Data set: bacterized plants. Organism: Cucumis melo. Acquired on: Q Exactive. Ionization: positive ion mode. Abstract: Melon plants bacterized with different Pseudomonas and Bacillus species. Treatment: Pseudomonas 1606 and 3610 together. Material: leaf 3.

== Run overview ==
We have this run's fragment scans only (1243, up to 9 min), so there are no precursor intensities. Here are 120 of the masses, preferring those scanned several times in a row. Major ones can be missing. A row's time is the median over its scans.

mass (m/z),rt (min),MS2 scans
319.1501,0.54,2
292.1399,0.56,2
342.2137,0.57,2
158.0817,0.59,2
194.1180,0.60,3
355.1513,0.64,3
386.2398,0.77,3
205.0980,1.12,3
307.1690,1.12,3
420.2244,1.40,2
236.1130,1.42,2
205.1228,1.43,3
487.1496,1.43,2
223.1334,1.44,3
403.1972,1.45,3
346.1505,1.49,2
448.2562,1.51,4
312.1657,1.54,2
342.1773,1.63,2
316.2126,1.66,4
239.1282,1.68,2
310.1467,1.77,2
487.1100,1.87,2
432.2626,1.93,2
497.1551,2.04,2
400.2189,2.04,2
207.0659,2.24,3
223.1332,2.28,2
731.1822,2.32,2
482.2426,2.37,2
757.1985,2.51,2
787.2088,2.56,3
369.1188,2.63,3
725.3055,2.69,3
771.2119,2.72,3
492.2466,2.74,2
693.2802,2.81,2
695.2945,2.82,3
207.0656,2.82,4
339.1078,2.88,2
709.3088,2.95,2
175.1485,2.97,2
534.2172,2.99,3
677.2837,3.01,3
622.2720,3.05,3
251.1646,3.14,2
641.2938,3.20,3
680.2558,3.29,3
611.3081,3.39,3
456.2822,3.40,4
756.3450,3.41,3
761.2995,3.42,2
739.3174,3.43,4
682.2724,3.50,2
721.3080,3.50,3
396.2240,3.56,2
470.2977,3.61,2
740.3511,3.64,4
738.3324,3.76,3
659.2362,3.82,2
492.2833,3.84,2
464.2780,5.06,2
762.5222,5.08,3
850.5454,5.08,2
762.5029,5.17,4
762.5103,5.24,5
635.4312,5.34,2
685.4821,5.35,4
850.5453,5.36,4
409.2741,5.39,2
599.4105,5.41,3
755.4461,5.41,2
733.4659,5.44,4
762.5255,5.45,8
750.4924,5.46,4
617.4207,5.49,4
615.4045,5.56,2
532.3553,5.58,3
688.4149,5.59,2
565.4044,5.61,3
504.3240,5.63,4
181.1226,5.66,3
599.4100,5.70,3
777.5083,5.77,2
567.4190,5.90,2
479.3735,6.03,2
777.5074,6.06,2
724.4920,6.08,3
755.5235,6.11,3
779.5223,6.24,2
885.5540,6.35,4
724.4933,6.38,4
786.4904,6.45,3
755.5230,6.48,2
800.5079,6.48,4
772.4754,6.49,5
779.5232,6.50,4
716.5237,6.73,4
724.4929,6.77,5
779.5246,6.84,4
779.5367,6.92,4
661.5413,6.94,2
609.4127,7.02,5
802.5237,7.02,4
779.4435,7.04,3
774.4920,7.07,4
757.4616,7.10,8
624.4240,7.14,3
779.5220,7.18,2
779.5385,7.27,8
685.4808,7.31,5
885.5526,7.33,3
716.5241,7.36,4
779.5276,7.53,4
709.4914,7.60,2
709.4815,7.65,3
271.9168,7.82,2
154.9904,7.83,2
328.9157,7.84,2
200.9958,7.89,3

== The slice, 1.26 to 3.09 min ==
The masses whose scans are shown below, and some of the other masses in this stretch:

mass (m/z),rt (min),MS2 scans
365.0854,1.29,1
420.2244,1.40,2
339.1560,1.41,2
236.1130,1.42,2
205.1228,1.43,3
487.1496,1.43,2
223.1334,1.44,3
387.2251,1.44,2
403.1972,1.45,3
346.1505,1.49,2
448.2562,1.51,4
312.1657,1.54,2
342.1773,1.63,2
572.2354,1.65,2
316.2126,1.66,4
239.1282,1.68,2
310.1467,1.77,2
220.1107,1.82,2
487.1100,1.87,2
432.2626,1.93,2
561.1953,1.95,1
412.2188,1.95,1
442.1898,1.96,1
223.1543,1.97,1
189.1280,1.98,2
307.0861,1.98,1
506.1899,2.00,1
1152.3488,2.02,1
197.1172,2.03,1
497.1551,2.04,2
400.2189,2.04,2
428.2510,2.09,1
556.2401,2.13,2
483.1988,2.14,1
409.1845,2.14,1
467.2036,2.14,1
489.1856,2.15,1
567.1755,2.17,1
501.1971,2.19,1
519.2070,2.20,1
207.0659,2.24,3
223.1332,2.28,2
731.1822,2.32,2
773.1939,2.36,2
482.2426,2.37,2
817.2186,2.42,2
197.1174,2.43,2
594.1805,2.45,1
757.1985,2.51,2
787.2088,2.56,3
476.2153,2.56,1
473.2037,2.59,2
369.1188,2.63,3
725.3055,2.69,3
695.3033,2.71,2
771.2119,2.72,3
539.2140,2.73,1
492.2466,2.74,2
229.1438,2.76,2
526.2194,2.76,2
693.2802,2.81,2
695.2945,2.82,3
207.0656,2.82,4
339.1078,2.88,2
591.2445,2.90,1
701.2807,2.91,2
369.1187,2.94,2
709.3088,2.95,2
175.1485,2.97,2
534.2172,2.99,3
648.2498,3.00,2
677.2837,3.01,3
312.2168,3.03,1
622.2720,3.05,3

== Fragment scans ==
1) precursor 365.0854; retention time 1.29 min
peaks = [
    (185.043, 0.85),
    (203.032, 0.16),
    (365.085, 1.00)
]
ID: [M+Na]+ of C15H18O9; a weak lead is Caffeic acid hexoside, O=C(C=Cc1ccc(O)c(O)c1)OC1OC(CO)C(O)C(O)C1O or something close to it. Confidence 0.60.
Peaks:
185.043 = C6H10NaO5+
203.032 = C9H8NaO4+
365.085 = C15H18NaO9+ (precursor)
Possible structures for C15H18O9 [M+Na]+ (probability):
Caffeic acid hexoside, O=C(C=Cc1ccc(O)c(O)c1)OC1OC(CO)C(O)C(O)C1O: 0.28
Caffeic acid 3-glucoside, O=C(O)C=Cc1ccc(O)c(OC2OC(CO)C(O)C(O)C2O)c1: 0.06
Glucocaffeic acid, O=C(O)C=Cc1ccc(OC2OC(CO)C(O)C(O)C2O)c(O)c1: 0.06
O=C(O)C(=Cc1ccc(O)cc1)OC1OC(CO)C(O)C(O)C1O: 0.05
something else: 0.55

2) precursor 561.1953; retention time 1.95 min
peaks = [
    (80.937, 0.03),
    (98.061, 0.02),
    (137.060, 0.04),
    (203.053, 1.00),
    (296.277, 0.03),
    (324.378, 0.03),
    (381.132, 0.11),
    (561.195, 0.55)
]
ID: Likely Tanegoside (Not validated), COc1cc(C2OCC(C(OC3OC(CO)C(O)C(O)C3O)c3ccc(O)c(OC)c3)C2CO)ccc1O or a close isomer (C26H34O12, [M+Na]+). Confidence 0.86. Class: Lignan glycosides.
Peaks:
203.053 = C6H12NaO6+
381.132 = C20H22NaO6+
561.195 = C26H34NaO12+ (precursor)
Possible structures for C26H34O12 [M+Na]+ (probability):
Tanegoside (Not validated), COc1cc(C2OCC(C(OC3OC(CO)C(O)C(O)C3O)c3ccc(O)c(OC)c3)C2CO)ccc1O: 0.18
something else: 0.82

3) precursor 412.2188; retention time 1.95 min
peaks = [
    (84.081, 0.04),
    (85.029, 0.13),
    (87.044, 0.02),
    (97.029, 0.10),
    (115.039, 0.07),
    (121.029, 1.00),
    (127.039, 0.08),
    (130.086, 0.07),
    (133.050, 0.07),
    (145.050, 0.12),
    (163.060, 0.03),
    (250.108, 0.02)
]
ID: [M+NH4]+ of C17H30O10; a weak lead is 3-Hexenylvicianoside, CCC=CCCOC1OC(COC2OCC(O)C(O)C2O)C(O)C(O)C1O or something close to it. Confidence 0.61.
Peaks:
85.029 = C4H5O2+
97.029 = C5H5O2+
115.039 = C5H7O3+
121.029 = C7H5O2+
127.039 = C6H7O3+
133.050 = C5H9O4+
145.050 = C6H9O4+

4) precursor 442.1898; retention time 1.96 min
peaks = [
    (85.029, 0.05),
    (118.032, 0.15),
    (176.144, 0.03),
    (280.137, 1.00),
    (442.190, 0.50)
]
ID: Neutral losses: C6H10O5 to 280.137. Tentative formulas, best first: C21H32NO7S+ 0.84. Under C21H32NO7S+: fragment formulas: 280.137 C15H22NO2S+, 118.032 C4H8NOS+, 85.029 C4H5O2+. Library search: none.

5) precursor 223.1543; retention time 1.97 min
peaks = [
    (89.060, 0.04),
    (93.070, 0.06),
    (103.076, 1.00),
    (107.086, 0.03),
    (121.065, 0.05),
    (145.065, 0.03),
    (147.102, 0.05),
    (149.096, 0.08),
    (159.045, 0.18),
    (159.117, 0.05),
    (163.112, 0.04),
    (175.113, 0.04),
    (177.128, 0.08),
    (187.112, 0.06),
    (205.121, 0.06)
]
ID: Likely Tetraglyme, COCCOCCOCCOCCOC or a close isomer (C10H22O5, [M+H]+). Confidence 0.76.
Peaks:
93.070 = C7H9+
103.076 = C5H11O2+
121.065 = C8H9O+
147.102 = C7H15O3+ loss of C3H8O2
Possible structures for C10H22O5 [M+H]+ (probability):
Tetraglyme, COCCOCCOCCOCCOC: 0.49
something else: 0.51

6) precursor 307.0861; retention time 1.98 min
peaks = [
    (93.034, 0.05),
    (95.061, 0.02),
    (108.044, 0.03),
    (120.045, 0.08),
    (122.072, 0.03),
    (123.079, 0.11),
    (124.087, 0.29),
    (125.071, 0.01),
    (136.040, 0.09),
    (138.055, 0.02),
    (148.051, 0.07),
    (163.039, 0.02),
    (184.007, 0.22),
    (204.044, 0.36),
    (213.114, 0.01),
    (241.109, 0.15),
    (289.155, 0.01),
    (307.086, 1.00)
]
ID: [M+H]+ of C13H14N4O3S, probably Cc1cc(C)nc(NS(=O)(=O)c2ccc(NC=O)cc2)n1. Confidence 0.73.
Peaks:
93.034 = C6H5O+
95.061 = C5H7N2+
108.044 = C6H6NO+
120.045 = C7H6NO+ (*c1ccc(NC=O)cc1)
122.072 = C6H8N3+ (*Nc1nc(C)cc(C)n1)
123.079 = C6H9N3+•
124.087 = C6H10N3+ (*Nc1nc(C)cc(C)n1)
136.040 = C7H6NO2+
138.055 = C7H8NO2+
148.051 = C7H6N3O+
163.039 = C9H7O3+
184.007 = C7H6NO3S+ (*S(=O)(=O)c1ccc(NC=O)cc1)
204.044 = C6H10N3O3S+
213.114 = C12H13N4+ loss of CH2O3S
241.109 = C13H13N4O+ loss of H2O2S
307.086 = C13H15N4O3S+ (precursor)
Possible structures for C13H14N4O3S [M+H]+ (probability):
Cc1cc(C)nc(NS(=O)(=O)c2ccc(NC=O)cc2)n1: 0.73
something else: 0.27

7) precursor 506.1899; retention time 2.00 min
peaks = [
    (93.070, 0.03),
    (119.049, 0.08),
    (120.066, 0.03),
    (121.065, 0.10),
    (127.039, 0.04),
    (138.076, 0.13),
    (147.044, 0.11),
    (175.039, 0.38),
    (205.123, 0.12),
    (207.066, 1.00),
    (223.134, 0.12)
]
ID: Tentative composition C21H32NO13+. This ion alone may not settle the call. Confidence 0.51.
Peaks:
119.049 = C8H7O+
121.065 = C8H9O+
127.039 = C6H7O3+
147.044 = C9H7O2+
175.039 = C10H7O3+
205.123 = C13H17O2+
207.066 = C11H11O4+
223.134 = C13H19O3+

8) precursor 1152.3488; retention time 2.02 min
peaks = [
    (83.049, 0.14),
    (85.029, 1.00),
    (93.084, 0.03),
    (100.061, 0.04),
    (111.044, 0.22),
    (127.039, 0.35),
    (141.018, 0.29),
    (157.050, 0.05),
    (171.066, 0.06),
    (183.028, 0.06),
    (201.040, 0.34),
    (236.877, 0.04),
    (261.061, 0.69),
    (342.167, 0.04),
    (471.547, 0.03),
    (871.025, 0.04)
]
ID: Low-mass fragments fit 127.039 C6H7O3+, 111.044 C6H7O2+, 85.029 C4H5O2+, 83.049 C5H7O+. No formula scored well. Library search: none.

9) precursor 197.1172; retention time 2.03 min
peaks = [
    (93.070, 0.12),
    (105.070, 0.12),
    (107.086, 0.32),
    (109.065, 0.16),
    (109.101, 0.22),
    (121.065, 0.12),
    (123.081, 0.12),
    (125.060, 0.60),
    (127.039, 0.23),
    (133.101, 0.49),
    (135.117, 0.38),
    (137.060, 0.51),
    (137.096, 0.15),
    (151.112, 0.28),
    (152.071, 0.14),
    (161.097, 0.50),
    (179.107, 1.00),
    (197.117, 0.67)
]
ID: [M+H]+ of C11H16O3; best candidate, uncertain: Loliolide, CC1(C)CC(O)CC2(C)OC(=O)C=C12. Confidence 0.61.
Peaks:
93.070 = C7H9+
105.070 = C8H9+ loss of C3H8O3
107.086 = C8H11+ loss of C3H6O3
109.065 = C7H9O+ loss of C4H8O2
109.101 = C8H13+ loss of C3H4O3
121.065 = C8H9O+ loss of C3H8O2
123.081 = C8H11O+ loss of C3H6O2
125.060 = C7H9O2+ loss of C4H8O
127.039 = C6H7O3+ loss of C5H10
133.101 = C10H13+ loss of CH2O2 + H2O
135.117 = C10H15+ loss of CH2O3
137.060 = C8H9O2+ loss of C3H8O
137.096 = C9H13O+ loss of C2H4O2
151.112 = C10H15O+ loss of CH2O2
161.097 = C11H13O+ loss of 2 H2O
179.107 = C11H15O2+ loss of H2O
197.117 = C11H17O3+ (precursor)
Possible structures for C11H16O3 [M+H]+ (probability):
Loliolide, CC1(C)CC(O)CC2(C)OC(=O)C=C12: 0.61
something else: 0.39

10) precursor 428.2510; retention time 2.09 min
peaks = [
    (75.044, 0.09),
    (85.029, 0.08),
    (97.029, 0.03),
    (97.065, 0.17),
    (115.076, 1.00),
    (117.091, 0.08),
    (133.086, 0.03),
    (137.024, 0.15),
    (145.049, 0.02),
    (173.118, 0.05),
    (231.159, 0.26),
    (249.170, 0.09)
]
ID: Tentative formulas, best first: C18H38NO10+ 0.53. Top candidate: [M+NH4]+ of C18H34O10. Under C18H38NO10+: fragment formulas: 249.170 C12H25O5+, 231.159 C12H23O4+, 173.118 C9H17O3+, 137.024 C7H5O3+, 117.091 C6H13O2+, 115.076 C6H11O2+, 97.065 C6H9O+, 85.029 C4H5O2+, 75.044 C3H7O2+. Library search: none.

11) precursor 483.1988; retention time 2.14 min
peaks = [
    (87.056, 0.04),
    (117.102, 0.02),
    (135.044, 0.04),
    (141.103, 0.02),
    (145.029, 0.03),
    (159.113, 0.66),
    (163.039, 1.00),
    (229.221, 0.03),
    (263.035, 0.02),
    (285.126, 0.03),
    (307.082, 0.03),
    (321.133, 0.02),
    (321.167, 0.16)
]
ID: Low-mass fragments fit 159.113 C7H15N2O2+. Tentative formulas, best first: C22H31N2O10+ 0.43. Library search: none.

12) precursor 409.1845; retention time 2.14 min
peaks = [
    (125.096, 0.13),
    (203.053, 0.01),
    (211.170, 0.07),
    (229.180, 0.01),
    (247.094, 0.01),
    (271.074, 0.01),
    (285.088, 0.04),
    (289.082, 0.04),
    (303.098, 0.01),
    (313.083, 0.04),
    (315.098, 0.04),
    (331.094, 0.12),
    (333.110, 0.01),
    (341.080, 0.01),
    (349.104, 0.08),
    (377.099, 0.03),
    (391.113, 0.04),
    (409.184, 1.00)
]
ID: Composition C19H30NaO8+; not identified further. This ion alone may not settle the call.

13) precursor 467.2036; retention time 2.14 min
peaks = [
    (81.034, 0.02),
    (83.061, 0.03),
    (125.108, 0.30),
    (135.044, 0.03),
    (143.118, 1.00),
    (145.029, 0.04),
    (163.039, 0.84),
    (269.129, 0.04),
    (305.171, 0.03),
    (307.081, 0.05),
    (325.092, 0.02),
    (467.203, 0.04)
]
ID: Tentative composition C22H31N2O9+. Confidence 0.68.
Peaks:
125.108 = C7H13N2+
143.118 = C7H15N2O+
163.039 = C9H7O3+
307.081 = C15H15O7+
467.203 = C22H31N2O9+ (precursor)

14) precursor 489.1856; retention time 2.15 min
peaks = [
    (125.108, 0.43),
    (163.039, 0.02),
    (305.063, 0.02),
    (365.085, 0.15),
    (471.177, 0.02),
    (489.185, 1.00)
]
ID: Low-mass fragments fit 125.108 C7H13N2+. Tentative formulas, best first: C22H30N2NaO9+ 0.40; C28H29N2O4S+ 0.25. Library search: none.

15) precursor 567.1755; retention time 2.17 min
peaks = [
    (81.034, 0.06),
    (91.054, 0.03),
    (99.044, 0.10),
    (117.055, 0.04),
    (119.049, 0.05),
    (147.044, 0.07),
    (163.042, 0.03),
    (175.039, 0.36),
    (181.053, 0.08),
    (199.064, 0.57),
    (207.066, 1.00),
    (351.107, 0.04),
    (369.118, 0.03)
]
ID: Tentative composition C23H35O14S+. This ion alone may not settle the call. Confidence 0.78.
Peaks:
81.034 = C5H5O+
99.044 = C5H7O2+
117.055 = C5H9O3+
119.049 = C8H7O+
147.044 = C9H7O2+
175.039 = C10H7O3+
181.053 = C6H13O4S+
199.064 = C6H15O5S+
207.066 = C11H11O4+
351.107 = C17H19O8+

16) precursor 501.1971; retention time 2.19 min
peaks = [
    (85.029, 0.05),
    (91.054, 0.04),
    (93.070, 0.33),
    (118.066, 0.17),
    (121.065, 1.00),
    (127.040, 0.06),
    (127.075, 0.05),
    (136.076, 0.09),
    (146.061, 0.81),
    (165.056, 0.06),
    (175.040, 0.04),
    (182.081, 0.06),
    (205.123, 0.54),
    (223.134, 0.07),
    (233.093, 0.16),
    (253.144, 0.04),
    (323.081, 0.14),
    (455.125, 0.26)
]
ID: Low-mass fragments fit 127.040 C6H7O3+, 121.065 C8H9O+, 118.066 C8H8N+, 93.070 C7H9+. No formula scored well. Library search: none.

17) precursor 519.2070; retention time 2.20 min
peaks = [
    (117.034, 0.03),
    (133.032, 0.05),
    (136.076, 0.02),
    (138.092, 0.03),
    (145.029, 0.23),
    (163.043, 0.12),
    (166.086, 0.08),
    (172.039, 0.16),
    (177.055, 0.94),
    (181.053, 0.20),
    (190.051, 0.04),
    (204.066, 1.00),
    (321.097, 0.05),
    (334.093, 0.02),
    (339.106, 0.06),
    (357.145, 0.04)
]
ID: Tentative composition C23H35O13+. This ion alone may not settle the call. Much of the strong signal is not assigned to this ion.

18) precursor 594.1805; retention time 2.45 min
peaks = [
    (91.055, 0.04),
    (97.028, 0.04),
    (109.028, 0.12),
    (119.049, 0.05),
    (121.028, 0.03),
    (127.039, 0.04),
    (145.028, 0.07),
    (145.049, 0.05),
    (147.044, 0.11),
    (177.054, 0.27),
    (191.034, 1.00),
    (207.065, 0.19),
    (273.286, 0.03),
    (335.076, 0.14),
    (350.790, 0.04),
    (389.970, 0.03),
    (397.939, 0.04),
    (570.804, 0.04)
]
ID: Tentative formulas, best first: C31H32NO9S+ 0.17; C22H32N3O16+ 0.12; C27H32NO14+ 0.11. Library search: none.

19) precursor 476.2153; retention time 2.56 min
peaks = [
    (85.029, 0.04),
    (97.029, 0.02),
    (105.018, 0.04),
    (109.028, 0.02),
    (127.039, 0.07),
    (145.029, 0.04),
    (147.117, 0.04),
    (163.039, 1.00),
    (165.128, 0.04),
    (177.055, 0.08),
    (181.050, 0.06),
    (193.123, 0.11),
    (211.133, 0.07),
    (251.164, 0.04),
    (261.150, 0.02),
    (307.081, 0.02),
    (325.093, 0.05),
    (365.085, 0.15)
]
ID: Low-mass fragments fit 127.039 C6H7O3+. Tentative formulas, best first: C21H34NO11+ 0.17. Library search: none.

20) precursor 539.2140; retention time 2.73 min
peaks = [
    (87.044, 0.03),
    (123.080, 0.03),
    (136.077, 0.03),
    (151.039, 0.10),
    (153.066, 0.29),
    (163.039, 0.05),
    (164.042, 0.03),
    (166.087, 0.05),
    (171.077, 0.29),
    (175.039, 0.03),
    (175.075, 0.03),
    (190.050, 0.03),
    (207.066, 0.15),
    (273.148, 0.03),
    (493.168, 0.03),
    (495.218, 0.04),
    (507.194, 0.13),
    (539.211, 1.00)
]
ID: Low-mass fragments fit 171.077 C7H11N2O3+, 87.044 C4H7O2+. No formula scored well. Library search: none.

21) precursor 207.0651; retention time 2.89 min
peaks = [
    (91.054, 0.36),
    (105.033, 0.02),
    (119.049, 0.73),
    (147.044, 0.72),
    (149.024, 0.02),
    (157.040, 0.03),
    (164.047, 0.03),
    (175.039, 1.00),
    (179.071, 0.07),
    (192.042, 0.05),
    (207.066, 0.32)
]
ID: Composition C11H11O4+; not identified further. Possibly formed in the source. Confidence 1.00.
Peaks:
91.054 = C7H7+
119.049 = C8H7O+ loss of C3H4O3
147.044 = C9H7O2+ loss of C2H4O2
175.039 = C10H7O3+ loss of CH4O
179.071 = C10H11O3+ loss of CO
207.066 = C11H11O4+ (precursor)

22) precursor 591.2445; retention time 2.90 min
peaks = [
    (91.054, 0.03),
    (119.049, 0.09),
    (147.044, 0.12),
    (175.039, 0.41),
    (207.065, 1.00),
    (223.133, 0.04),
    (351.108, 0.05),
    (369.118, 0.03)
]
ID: Composition C30H39O12+; not identified further. Confidence 1.00.
Peaks:
119.049 = C8H7O+
147.044 = C9H7O2+
175.039 = C10H7O3+
207.065 = C11H11O4+
223.133 = C13H19O3+
351.108 = C17H19O8+

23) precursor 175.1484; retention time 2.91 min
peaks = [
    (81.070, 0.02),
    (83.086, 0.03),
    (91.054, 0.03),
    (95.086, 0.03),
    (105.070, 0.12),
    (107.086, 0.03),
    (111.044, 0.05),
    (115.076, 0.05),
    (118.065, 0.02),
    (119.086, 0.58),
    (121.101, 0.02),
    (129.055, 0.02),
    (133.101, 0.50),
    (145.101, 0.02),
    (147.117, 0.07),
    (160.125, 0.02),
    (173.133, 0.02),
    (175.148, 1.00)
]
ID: Composition C13H19+; not identified further. Confidence 1.00.
Peaks:
81.070 = C6H9+ loss of C7H10
83.086 = C6H11+ loss of C7H8
91.054 = C7H7+ loss of C6H12
95.086 = C7H11+ loss of C6H8
105.070 = C8H9+ loss of C5H10
107.086 = C8H11+ loss of C5H8
119.086 = C9H11+ loss of C4H8
133.101 = C10H13+ loss of C3H6
147.117 = C11H15+ loss of C2H4
175.148 = C13H19+ (precursor)
Possible structures for C13H20O [M+H-H2O]+ (probability):
2,5,5-trimethyl-1,3,6,7-tetrahydronaphthalen-2-ol, CC1(O)CC=C2C(=CCCC2(C)C)C1: 0.12
CC1=CC2=CC(O)CC(C)(C)C2CC1 (in silico): 0.03
something else: 0.85

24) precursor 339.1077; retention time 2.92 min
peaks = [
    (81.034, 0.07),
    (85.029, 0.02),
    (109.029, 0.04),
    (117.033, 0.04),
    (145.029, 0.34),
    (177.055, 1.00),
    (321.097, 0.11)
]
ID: Composition C16H19O8+; not identified further. Confidence 1.00.
Peaks:
81.034 = C5H5O+
109.029 = C6H5O2+
117.033 = C8H5O+
145.029 = C9H5O2+
177.055 = C10H9O3+
321.097 = C16H17O7+ loss of H2O

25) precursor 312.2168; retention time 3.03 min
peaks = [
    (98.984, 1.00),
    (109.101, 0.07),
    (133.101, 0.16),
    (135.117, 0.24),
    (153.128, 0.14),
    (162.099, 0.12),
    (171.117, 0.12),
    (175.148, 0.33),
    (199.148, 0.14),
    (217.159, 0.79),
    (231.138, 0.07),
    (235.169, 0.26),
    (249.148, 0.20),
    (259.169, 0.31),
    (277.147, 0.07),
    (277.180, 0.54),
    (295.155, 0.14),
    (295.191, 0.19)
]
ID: Likely formula C17H26O4 ([M+NH4]+, ion C17H30NO4+). Confidence 0.91.
Peaks:
109.101 = C8H13+
133.101 = C10H13+
135.117 = C10H15+
153.128 = C10H17O+
171.117 = C13H15+
175.148 = C13H19+
199.148 = C15H19+
217.159 = C15H21O+
231.138 = C15H19O2+
235.169 = C15H23O2+ loss of C2H7NO2
249.148 = C15H21O3+
259.169 = C17H23O2+ loss of 2 H2O + NH3
277.180 = C17H25O3+ loss of H2O + NH3
295.191 = C17H27O4+ loss of NH3

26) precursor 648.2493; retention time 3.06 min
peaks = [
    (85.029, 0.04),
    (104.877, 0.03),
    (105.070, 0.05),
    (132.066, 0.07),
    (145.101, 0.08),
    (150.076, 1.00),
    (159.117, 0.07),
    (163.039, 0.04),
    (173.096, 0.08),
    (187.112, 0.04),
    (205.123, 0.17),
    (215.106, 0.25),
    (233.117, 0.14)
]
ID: Tentative formulas, best first: C28H42NO16+ 0.78. Top candidate: [M+NH4]+ of C28H38O16. Under C28H42NO16+: assigned product ions: 233.117 C14H17O3+, 215.106 C14H15O2+, 205.123 C13H17O2+, 187.112 C13H15O+, 173.096 C12H13O+, 159.117 C12H15+, 150.076 C5H12NO4+, 145.101 C11H13+, 105.070 C8H9+. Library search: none.

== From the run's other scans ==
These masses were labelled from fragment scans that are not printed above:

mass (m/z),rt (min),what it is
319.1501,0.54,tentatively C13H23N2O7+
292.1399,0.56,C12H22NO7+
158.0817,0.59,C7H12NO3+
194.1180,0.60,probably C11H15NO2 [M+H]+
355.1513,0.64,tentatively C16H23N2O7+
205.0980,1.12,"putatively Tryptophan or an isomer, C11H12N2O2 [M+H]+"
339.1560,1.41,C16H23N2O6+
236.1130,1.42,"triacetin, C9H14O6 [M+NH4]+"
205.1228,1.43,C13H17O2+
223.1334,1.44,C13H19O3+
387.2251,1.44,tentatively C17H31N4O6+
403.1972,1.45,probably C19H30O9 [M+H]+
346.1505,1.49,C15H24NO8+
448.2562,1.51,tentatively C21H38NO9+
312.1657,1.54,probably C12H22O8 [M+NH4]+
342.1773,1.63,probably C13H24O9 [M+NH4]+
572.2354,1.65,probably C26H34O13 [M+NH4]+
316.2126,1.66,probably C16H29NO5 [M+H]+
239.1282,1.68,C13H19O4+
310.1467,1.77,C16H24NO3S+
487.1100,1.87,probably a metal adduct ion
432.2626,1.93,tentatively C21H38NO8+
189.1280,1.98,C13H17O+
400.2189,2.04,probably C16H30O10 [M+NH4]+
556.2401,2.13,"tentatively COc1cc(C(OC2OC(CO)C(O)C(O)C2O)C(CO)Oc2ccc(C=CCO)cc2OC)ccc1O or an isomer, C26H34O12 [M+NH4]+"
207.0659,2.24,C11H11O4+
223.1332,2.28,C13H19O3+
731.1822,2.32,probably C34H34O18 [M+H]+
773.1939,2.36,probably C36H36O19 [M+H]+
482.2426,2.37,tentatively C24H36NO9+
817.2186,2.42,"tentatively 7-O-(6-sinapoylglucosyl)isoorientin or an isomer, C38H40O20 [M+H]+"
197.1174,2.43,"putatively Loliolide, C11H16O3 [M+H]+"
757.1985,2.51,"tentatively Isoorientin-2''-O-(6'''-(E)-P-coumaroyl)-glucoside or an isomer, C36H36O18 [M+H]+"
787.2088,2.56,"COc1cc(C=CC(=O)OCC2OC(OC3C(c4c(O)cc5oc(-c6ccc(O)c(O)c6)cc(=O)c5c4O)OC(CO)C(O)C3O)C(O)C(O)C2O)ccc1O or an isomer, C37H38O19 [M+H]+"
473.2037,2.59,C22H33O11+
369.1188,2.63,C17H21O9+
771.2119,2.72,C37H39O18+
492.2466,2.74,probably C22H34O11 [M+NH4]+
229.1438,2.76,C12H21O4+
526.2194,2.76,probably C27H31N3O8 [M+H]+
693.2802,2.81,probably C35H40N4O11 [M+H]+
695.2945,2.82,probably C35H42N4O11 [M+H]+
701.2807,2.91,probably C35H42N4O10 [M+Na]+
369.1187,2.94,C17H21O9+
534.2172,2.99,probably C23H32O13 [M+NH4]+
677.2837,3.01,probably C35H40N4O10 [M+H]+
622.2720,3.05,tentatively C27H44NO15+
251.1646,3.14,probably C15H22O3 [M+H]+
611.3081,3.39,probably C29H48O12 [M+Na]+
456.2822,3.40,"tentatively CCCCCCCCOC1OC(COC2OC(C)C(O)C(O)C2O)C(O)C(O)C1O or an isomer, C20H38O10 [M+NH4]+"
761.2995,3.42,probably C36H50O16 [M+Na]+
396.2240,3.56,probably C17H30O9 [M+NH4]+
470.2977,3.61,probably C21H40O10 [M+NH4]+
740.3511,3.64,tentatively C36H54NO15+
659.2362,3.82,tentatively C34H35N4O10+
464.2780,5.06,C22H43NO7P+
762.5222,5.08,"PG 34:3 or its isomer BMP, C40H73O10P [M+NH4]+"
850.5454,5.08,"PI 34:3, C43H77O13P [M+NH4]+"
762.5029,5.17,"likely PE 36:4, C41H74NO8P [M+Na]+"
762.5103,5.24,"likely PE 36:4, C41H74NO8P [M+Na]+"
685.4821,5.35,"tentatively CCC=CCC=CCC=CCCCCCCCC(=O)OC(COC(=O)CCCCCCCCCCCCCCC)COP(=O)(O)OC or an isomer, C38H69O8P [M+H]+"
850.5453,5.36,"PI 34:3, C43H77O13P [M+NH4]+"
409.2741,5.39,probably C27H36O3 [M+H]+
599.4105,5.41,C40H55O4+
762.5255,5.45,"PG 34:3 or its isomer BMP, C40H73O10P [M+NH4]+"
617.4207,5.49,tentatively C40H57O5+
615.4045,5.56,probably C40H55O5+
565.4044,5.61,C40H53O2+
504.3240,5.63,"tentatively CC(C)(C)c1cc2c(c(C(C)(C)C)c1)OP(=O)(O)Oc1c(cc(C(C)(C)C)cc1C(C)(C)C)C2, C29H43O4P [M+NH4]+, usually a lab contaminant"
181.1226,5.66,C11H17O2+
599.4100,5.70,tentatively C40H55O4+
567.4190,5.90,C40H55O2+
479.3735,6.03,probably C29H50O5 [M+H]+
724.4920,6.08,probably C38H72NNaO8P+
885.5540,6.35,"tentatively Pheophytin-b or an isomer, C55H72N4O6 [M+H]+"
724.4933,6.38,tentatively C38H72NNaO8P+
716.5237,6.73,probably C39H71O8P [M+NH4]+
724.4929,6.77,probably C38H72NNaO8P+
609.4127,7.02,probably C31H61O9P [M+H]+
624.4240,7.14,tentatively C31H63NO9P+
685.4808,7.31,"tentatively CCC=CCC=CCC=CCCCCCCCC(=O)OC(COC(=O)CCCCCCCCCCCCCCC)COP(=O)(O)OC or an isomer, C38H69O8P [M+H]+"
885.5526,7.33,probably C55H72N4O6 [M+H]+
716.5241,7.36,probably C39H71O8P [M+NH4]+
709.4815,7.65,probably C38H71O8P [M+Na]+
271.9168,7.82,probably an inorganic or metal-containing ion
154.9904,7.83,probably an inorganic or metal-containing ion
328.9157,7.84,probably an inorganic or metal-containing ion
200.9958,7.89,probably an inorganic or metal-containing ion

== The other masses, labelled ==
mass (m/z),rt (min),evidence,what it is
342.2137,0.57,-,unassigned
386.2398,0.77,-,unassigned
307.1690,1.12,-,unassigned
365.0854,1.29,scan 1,"tentatively Caffeic acid hexoside or an isomer, C15H18O9 [M+Na]+"
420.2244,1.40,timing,probably [M+NH4]+ of the molecule that gives 403.1972 (C19H30O9)
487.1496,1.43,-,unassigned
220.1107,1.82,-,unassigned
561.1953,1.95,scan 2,"likely Tanegoside (Not validated) or an isomer, C26H34O12 [M+Na]+"
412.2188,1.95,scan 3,"tentatively 3-Hexenylvicianoside or an isomer, C17H30O10 [M+NH4]+"
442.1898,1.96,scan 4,unassigned
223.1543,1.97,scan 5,"likely Tetraglyme or an isomer, C10H22O5 [M+H]+, usually a lab contaminant"
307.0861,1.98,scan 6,"likely Cc1cc(C)nc(NS(=O)(=O)c2ccc(NC=O)cc2)n1, C13H14N4O3S [M+H]+"
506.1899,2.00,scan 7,tentatively C21H32NO13+
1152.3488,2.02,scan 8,unassigned
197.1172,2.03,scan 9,"tentatively Loliolide, C11H16O3 [M+H]+"
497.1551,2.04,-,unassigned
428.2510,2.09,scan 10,unassigned
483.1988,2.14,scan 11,unassigned
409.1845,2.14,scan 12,probably C19H30NaO8+
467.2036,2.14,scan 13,tentatively C22H31N2O9+
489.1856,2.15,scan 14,unassigned
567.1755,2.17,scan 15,tentatively C23H35O14S+
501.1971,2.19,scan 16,unassigned
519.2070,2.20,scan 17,tentatively C23H35O13+ (the spectrum may be mixed)
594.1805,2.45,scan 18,unassigned
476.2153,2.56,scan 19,unassigned
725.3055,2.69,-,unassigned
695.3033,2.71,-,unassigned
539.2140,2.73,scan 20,unassigned
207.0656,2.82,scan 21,C11H11O4+
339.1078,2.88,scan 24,C16H19O8+
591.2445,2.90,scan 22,C30H39O12+
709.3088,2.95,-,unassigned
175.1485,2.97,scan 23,C13H19+
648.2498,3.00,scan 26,unassigned
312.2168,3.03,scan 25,probably C17H26O4 [M+NH4]+
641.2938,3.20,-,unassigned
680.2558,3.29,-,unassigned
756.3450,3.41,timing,probably [M+NH4]+ of the molecule that gives 761.2995 (C36H50O16)
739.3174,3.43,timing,probably [M+H]+ of the molecule that gives 761.2995 (C36H50O16)
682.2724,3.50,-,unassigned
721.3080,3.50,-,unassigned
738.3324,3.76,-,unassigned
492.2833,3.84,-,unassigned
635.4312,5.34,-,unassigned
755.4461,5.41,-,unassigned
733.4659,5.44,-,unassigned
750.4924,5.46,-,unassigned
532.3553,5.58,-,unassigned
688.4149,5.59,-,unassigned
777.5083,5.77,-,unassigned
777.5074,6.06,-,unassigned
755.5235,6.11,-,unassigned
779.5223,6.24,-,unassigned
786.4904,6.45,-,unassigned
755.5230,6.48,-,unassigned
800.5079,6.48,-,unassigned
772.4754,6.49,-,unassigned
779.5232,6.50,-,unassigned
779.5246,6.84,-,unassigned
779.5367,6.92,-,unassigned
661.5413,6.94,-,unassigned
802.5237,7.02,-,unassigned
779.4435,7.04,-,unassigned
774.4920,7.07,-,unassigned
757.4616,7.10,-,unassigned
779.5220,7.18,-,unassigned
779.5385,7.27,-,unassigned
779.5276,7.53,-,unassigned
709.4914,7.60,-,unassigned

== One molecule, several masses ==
- At 1.45 min, 2 masses probably come from one molecule, C19H30O9: 403.1972 [M+H]+ and 420.2244 [M+NH4]+.
- At 3.42 min, 3 masses probably come from one molecule, C36H50O16: 761.2995 [M+Na]+, 739.3174 [M+H]+ and 756.3450 [M+NH4]+.